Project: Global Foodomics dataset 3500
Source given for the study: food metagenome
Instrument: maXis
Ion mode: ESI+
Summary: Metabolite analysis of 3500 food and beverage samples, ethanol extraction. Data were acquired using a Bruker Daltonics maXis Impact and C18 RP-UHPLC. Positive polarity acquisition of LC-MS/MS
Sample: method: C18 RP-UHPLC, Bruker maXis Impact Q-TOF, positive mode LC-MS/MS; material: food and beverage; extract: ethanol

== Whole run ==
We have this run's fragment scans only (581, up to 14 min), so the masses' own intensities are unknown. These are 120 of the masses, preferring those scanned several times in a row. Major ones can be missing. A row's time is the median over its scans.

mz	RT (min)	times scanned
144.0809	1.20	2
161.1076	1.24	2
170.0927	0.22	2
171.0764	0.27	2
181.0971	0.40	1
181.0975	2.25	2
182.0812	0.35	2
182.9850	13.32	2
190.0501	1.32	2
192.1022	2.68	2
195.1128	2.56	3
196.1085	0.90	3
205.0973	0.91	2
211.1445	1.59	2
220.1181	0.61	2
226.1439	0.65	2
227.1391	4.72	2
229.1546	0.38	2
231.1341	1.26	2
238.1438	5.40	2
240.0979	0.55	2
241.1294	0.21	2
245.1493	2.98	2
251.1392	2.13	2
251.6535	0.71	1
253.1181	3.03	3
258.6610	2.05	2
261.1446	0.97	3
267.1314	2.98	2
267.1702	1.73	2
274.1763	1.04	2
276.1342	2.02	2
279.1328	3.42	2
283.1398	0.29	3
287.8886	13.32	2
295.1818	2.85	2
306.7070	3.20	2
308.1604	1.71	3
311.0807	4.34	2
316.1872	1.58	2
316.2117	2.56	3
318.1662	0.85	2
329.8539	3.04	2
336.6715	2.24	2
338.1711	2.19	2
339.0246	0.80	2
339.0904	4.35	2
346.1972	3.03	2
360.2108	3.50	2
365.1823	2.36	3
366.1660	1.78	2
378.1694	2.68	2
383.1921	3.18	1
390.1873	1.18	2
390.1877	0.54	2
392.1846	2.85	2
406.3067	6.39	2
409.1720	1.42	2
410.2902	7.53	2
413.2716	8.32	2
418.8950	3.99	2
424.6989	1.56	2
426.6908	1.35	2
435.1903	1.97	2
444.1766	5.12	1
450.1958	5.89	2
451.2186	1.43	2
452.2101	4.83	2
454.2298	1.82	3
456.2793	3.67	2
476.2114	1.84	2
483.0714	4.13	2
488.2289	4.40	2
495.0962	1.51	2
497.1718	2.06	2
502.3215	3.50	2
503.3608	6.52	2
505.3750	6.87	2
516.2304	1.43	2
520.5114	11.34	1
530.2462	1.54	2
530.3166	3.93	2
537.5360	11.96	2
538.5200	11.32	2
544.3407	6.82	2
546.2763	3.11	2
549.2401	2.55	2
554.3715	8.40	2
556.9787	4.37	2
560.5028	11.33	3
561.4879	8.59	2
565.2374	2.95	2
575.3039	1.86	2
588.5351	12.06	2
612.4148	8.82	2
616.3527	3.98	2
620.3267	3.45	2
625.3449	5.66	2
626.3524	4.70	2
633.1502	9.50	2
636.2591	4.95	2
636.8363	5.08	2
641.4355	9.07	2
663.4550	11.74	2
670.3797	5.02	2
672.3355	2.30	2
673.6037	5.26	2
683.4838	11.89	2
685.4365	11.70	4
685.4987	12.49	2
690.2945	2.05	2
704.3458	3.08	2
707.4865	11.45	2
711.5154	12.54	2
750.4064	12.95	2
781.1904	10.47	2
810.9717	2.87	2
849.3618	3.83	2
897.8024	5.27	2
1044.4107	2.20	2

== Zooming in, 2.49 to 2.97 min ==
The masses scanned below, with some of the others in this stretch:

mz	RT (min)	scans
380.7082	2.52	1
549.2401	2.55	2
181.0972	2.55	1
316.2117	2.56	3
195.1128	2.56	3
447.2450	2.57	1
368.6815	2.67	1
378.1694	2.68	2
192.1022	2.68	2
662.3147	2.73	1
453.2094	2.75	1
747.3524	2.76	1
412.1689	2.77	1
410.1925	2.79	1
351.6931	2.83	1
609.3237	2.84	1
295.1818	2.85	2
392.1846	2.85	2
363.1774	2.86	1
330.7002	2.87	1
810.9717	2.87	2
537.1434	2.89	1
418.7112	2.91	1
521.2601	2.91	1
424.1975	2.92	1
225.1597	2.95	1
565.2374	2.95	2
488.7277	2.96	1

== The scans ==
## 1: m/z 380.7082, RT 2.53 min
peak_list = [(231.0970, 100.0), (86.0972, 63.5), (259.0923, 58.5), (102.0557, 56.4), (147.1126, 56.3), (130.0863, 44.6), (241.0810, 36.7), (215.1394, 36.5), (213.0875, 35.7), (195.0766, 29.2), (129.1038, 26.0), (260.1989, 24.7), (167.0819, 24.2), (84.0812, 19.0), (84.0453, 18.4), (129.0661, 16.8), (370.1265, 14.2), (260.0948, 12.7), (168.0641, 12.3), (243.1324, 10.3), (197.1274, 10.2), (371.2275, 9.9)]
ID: Low-mass fragments fit 167.0819 C8H11N2O2+, 147.1126 C6H15N2O2+, 130.0863 C6H12NO2+, 129.0661 C5H9N2O2+, 102.0557 C4H8NO2+, 86.0972 C5H12N+, 84.0812 C5H10N+. Often a marker: 86.0972 (leucine or isoleucine immonium), 84.0812 (lysine or pipecolate immonium); isomers are possible.

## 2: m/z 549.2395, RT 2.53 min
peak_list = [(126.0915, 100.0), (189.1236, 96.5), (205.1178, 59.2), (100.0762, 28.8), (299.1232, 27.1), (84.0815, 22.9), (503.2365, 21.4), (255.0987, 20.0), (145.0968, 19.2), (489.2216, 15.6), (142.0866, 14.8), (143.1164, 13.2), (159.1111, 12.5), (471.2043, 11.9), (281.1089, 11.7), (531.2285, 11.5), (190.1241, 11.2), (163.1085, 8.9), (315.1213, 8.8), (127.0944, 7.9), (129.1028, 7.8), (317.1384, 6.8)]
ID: C22H37N4O12+; most likely C22H36N4O12 as [M+H]+. No structure assigned. Likely class: Carboxylic acids and derivatives.
Possible structures for C22H36N4O12 [M+H]+ (probability):
  CC(=O)NCCCCC(NC(=O)CC(O)(CC(=O)NC(CCCCN(O)C(C)=O)C(=O)O)C(=O)O)C(=O)O (in silico) (16%)
  something else (84%)
Annotated peaks:
  503.2365: C21H35N4O10+ (CH2O2 lost)
  255.0987: C11H15N2O5+
  205.1178: C8H17N2O4+
  189.1236: C8H17N2O3+
  163.1085: C6H15N2O3+
  145.0968: C6H13N2O2+
  142.0866: C7H12NO2+
  126.0915: C7H12NO+
  100.0762: C5H10NO+
  84.0815: C5H10N+

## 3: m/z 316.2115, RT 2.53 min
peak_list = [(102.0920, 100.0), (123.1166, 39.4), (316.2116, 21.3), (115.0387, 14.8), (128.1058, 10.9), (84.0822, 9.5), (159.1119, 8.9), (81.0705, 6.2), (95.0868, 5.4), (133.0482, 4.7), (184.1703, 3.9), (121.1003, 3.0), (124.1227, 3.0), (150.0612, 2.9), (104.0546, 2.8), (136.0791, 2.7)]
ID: C16H30NO5+; most likely C16H29NO5 as [M+H]+. No structure assigned.
Possible structures for C16H29NO5 [M+H]+ (probability):
  COC(=O)CCC(=O)OCCN1C(C)(C)CC(O)CC1(C)C (11%)
  CC1(C)CC(OC(=O)CCCC(=O)O)CC(C)(C)N1CCO (in silico) (3%)
  COC(=O)CCC(=O)OC1CC(C)(C)N(CCO)C(C)(C)C1 (in silico) (3%)
  something else (83%)
Annotated peaks:
  316.2116: C16H30NO5+ (precursor)
  123.1166: C9H15+ (C7H15NO5 lost)
  115.0387: C5H7O3+
  102.0920: C5H12NO+
  81.0705: C6H9+

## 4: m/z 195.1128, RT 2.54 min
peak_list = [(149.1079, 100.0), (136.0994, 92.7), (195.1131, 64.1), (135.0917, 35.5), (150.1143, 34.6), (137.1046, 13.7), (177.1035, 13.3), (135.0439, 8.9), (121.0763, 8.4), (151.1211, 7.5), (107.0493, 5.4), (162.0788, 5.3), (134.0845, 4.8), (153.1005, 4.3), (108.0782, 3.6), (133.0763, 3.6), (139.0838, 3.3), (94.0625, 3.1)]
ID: C10H15N2O2+; most likely C10H14N2O2 as [M+H]+. No structure assigned. Likely class: Diazines.
Annotated peaks:
  195.1131: C10H15N2O2+ (precursor)
  177.1035: C10H13N2O+ (H2O lost)
  149.1079: C9H13N2+ (CH2O2 lost)
  136.0994: C8H12N2+•
  135.0917: C8H11N2+ (C2H4O2 lost)
  135.0439: C8H7O2+ (C2H8N2 lost)
  121.0763: C7H9N2+ (C3H6O2 lost)
  107.0493: C7H7O+ (C3H8N2O lost)

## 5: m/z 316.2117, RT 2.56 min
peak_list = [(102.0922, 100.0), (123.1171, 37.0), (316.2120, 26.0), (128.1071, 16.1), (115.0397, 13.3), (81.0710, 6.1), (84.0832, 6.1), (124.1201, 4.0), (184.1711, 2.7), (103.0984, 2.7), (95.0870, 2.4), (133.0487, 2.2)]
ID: C16H30NO5+; most likely C16H29NO5 as [M+H]+. No structure assigned. Likely class: Fatty Acyls.
Possible structures for C16H29NO5 [M+H]+ (probability):
  COC(=O)CCC(=O)OCCN1C(C)(C)CC(O)CC1(C)C (11%)
  CC1(C)CC(OC(=O)CCCC(=O)O)CC(C)(C)N1CCO (in silico) (3%)
  COC(=O)CCC(=O)OC1CC(C)(C)N(CCO)C(C)(C)C1 (in silico) (3%)
  something else (83%)
Annotated peaks:
  316.2120: C16H30NO5+ (precursor)
  128.1071: C7H14NO+ (C9H16O4 lost)
  123.1171: C9H15+ (C7H15NO5 lost)
  115.0397: C5H7O3+
  102.0922: C5H12NO+
  81.0710: C6H9+

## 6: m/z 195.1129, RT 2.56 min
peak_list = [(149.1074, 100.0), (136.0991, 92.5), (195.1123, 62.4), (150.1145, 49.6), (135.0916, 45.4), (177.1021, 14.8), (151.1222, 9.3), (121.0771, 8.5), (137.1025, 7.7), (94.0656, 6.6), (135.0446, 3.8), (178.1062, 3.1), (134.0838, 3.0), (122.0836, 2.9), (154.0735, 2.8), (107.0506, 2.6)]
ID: C10H15N2O2+; most likely C10H14N2O2 as [M+H]+. No structure assigned. Likely class: Diazines.
Annotated peaks:
  195.1123: C10H15N2O2+ (precursor)
  177.1021: C10H13N2O+ (H2O lost)
  150.1145: C9H14N2+•
  149.1074: C9H13N2+ (CH2O2 lost)
  136.0991: C8H12N2+•
  135.0916: C8H11N2+ (C2H4O2 lost)
  121.0771: C7H9N2+ (C3H6O2 lost)
  94.0656: C6H8N+ (C4H7NO2 lost)

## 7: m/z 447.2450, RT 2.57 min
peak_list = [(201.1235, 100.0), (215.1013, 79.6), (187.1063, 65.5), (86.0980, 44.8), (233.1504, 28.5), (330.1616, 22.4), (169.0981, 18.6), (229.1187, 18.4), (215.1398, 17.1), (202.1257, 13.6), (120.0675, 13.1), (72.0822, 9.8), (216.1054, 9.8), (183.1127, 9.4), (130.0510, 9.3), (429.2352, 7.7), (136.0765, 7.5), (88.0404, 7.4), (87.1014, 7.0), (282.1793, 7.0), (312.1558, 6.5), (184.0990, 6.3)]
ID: Ion formula probably C19H35N4O8+. The call may need more than this one scan.

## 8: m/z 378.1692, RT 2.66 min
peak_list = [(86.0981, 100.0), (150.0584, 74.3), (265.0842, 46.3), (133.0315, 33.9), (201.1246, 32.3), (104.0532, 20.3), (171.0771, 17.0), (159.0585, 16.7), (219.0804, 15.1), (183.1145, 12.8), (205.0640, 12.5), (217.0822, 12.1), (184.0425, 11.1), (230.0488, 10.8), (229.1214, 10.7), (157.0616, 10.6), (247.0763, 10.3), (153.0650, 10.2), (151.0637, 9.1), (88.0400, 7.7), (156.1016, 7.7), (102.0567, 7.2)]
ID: C15H28N3O6S+; most likely C15H27N3O6S as [M+H]+. No structure assigned. Likely class: Polypeptides.
Possible structures for C15H27N3O6S [M+H]+ (probability):
  Ile-Asp-Met, CCC(C)C(N)C(=O)NC(CC(=O)O)C(=O)NC(CCSC)C(=O)O (50%)
  something else (50%)
Annotated peaks:
  230.0488: C9H12NO4S+ (C6H16N2O2 lost)
  229.1214: C13H15N3O+•
  219.0804: C8H15N2O3S+ (C7H13NO3 lost)
  217.0822: C8H13N2O5+ (C7H15NOS lost)
  201.1246: C9H17N2O3+ (C6H11NO3S lost)
  184.0425: C8H10NO2S+ (C7H18N2O4 lost)
  171.0771: C7H11N2O3+
  159.0585: C6H11N2OS+
  157.0616: C6H9N2O3+
  156.1016: C8H14NO2+
  150.0584: C5H12NO2S+
  133.0315: C5H9O2S+
  104.0532: C4H10NS+
  88.0400: C3H6NO2+

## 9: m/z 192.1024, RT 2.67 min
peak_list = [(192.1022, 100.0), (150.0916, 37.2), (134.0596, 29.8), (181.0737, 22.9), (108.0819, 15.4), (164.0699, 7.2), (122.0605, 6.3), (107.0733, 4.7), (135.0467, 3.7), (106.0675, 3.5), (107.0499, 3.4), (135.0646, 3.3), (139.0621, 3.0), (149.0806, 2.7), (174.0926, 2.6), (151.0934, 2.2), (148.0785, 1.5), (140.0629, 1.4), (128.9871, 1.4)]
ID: The ion is C11H14NO2+. This scan alone may not settle the call.
Annotated peaks:
  192.1022: C11H14NO2+ (precursor)
  174.0926: C11H12NO+ (H2O lost)
  150.0916: C9H12NO+ (C2H2O lost)
  134.0596: C8H8NO+ (C3H6O lost)
  122.0605: C7H8NO+ (C4H6O lost)
  108.0819: C7H10N+ (C4H4O2 lost)
  107.0733: C7H9N+•
  107.0499: C7H7O+ (C4H7NO lost)

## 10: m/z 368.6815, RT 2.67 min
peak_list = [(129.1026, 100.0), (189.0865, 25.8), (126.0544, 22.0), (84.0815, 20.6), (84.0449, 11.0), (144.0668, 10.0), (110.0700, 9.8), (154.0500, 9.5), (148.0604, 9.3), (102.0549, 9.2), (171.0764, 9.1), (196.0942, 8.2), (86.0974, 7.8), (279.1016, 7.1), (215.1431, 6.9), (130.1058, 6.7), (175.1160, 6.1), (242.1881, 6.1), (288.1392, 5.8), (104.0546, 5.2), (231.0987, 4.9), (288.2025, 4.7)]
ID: Low-mass fragments fit 154.0500 C7H8NO3+, 102.0549 C4H8NO2+, 84.0815 C5H10N+, 84.0449 C4H6NO+. Often a marker: 84.0815 (lysine or pipecolate immonium); isomers are possible.

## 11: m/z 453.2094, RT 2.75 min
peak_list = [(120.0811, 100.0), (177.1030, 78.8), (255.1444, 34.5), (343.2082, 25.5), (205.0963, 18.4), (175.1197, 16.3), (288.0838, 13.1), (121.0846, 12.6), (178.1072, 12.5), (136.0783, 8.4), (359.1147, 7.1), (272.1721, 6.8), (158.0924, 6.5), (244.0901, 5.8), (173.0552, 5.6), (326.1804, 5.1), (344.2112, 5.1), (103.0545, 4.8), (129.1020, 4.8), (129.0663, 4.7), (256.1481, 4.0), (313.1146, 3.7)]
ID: Candidate ion formulas, none certain: C19H29N6O7+, score 0.16. Low-mass fragments fit 158.0924 C6H12N3O2+, 120.0811 C8H10N+. Often a marker: 120.0811 (phenylalanine immonium); isomers are possible.

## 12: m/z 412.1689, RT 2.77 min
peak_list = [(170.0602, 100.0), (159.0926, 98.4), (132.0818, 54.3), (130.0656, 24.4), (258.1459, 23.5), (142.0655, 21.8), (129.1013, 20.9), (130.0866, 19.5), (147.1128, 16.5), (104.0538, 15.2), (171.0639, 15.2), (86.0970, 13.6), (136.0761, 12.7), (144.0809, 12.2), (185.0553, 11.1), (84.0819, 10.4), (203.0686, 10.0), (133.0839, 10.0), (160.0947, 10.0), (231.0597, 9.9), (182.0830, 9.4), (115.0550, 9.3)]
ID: Low-mass fragments fit 159.0926 C10H11N2+, 147.1128 C6H15N2O2+, 144.0809 C10H10N+, 142.0655 C10H8N+, 136.0761 C8H10NO+, 130.0866 C6H12NO2+, 130.0656 C9H8N+, 115.0550 C9H7+, 86.0970 C5H12N+. Often a marker: 159.0926 (tryptophan immonium), 130.0656 (indole methylene); isomers are possible.

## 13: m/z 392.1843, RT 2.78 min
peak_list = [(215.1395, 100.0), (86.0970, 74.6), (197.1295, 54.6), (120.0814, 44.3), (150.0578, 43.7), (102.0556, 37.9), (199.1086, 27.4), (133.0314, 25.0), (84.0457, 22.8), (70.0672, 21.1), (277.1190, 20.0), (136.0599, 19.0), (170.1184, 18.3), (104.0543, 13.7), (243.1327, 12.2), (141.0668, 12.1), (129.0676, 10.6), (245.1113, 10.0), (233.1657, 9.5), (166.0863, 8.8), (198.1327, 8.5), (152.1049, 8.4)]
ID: C16H30N3O6S+; most likely C16H29N3O6S as [M+H]+. No structure assigned. Likely class: Polypeptides.
Annotated peaks:
  277.1190: C14H17N2O4+
  245.1113: C14H17N2S+
  233.1657: C14H21N2O+
  215.1395: C10H19N2O3+ (C6H11NO3S lost)
  199.1086: C9H15N2O3+ (C7H15NO3S lost)
  197.1295: C10H17N2O2+ (C6H13NO4S lost)
  170.1184: C9H16NO2+
  166.0863: C9H12NO2+
  150.0578: C5H12NO2S+
  141.0668: C6H9N2O2+
  136.0599: C4H10NO4+
  133.0314: C5H9O2S+
  120.0814: C8H10N+
  102.0556: C4H8NO2+
  86.0970: C5H12N+

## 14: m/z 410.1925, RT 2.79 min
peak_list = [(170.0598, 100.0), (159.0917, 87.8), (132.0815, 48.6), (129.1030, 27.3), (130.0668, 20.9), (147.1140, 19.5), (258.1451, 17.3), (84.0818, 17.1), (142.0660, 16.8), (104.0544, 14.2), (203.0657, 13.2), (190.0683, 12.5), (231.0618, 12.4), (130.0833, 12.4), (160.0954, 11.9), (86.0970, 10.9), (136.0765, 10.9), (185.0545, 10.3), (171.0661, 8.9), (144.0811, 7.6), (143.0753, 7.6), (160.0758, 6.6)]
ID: Low-mass fragments fit 159.0917 C10H11N2+, 144.0811 C10H10N+, 142.0660 C10H8N+, 136.0765 C8H10NO+, 132.0815 C9H10N+, 86.0970 C5H12N+. Often a marker: 159.0917 (tryptophan immonium); isomers are possible.

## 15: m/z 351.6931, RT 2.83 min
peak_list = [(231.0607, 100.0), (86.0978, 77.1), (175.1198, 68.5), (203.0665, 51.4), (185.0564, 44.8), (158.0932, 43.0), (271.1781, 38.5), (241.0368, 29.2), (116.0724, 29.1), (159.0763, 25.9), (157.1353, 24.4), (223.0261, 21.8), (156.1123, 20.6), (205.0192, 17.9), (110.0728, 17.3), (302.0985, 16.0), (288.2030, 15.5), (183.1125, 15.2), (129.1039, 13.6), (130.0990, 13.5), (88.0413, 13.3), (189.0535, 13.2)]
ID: Unknown.

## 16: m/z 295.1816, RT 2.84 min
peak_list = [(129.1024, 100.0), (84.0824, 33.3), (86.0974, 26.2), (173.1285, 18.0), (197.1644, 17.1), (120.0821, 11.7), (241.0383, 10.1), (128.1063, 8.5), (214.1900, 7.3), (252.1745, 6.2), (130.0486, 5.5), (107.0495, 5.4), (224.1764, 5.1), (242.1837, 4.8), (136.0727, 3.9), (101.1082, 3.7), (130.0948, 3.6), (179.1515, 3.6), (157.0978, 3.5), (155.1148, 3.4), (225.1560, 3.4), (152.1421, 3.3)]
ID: Low-mass fragments fit 107.0495 C7H7O+.

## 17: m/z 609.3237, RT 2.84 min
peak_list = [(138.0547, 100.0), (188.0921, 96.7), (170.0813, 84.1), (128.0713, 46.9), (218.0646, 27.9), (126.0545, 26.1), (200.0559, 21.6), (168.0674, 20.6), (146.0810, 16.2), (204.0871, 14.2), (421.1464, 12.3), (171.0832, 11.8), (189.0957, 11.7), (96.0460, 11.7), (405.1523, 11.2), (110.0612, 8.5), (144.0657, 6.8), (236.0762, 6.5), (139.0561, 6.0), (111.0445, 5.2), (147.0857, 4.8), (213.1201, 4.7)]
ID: Low-mass fragments fit 170.0813 C8H12NO3+, 146.0810 C6H12NO3+, 144.0657 C6H10NO3+, 128.0713 C6H10NO2+, 111.0445 C6H7O2+.

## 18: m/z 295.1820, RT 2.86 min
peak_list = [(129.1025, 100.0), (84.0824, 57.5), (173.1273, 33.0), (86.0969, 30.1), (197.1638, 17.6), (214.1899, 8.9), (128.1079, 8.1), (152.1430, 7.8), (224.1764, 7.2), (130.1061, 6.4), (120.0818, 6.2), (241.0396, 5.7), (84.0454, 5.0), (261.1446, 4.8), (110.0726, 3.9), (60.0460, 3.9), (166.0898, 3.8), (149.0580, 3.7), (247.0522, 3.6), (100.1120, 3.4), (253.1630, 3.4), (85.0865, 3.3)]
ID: Low-mass fragments fit 128.1079 C7H14NO+, 86.0969 C5H12N+. Often a marker: 86.0969 (leucine or isoleucine immonium); isomers are possible.

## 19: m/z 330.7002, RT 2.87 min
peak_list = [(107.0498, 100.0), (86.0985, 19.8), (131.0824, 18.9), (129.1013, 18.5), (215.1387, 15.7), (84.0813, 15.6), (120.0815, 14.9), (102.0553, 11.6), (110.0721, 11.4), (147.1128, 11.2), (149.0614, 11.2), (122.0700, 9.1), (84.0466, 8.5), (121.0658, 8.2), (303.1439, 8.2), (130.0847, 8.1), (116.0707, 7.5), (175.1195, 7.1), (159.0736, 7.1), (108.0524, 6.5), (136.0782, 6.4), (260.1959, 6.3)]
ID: Low-mass fragments fit 120.0815 C8H10N+, 116.0707 C5H10NO2+, 107.0498 C7H7O+, 102.0553 C4H8NO2+, 84.0813 C5H10N+. Often a marker: 84.0813 (lysine or pipecolate immonium); isomers are possible.

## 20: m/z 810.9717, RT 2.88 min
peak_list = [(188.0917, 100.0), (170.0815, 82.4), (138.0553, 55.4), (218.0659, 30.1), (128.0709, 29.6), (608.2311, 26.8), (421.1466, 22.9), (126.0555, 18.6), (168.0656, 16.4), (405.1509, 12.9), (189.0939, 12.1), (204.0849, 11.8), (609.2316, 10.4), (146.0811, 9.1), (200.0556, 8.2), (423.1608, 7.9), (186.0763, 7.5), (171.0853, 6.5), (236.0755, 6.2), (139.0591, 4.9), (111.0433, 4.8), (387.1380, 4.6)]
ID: Low-mass fragments fit 170.0815 C8H12NO3+, 168.0656 C8H10NO3+, 146.0811 C6H12NO3+, 138.0553 C7H8NO2+, 128.0709 C6H10NO2+, 126.0555 C6H8NO2+.

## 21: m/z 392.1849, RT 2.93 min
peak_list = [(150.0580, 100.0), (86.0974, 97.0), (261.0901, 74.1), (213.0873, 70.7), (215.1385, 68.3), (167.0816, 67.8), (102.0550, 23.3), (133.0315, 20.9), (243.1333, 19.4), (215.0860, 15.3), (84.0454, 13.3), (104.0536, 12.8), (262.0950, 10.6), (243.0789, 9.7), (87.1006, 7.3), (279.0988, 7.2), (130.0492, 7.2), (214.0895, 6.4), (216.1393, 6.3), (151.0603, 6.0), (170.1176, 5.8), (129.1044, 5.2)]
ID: [M+H]+ of C16H29N3O6S; a weak lead is Ile-Met-Glu, CCC(C)C(N)C(=O)NC(CCSC)C(=O)NC(CCC(=O)O)C(=O)O or something close to it. Likely class: Polypeptides.
Annotated peaks:
  261.0901: C10H17N2O4S+ (C6H13NO2 lost)
  215.1385: C10H19N2O3+ (C6H11NO3S lost)
  215.0860: C9H15N2O2S+ (C7H15NO4 lost)
  213.0873: C9H13N2O4+ (C7H17NO2S lost)
  170.1176: C9H16NO2+
  167.0816: C8H11N2O2+
  150.0580: C5H12NO2S+
  133.0315: C5H9O2S+
  104.0536: C4H10NS+
  102.0550: C4H8NO2+
  86.0974: C5H12N+
  84.0454: C4H6NO+

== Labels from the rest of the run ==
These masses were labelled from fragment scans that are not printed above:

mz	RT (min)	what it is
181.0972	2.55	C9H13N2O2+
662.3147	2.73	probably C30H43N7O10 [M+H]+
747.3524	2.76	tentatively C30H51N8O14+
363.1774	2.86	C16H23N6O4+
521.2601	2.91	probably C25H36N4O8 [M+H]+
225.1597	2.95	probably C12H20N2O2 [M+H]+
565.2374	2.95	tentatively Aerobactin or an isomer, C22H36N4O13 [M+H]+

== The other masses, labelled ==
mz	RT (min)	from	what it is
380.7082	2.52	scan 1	unknown
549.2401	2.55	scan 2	probably C22H36N4O12 [M+H]+
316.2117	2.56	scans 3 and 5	probably C16H29NO5 [M+H]+
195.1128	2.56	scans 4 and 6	probably C10H14N2O2 [M+H]+
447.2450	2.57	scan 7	tentatively C19H35N4O8+
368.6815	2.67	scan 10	unknown
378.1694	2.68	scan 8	probably C15H27N3O6S [M+H]+
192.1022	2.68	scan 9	probably C11H14NO2+
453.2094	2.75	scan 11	unknown
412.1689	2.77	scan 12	unknown
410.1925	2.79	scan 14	unknown
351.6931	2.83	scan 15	unknown
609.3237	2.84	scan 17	unknown
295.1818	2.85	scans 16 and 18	unknown
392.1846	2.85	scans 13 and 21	tentatively Ile-Met-Glu or an isomer, C16H29N3O6S [M+H]+
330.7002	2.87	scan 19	unknown
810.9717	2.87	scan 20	unknown
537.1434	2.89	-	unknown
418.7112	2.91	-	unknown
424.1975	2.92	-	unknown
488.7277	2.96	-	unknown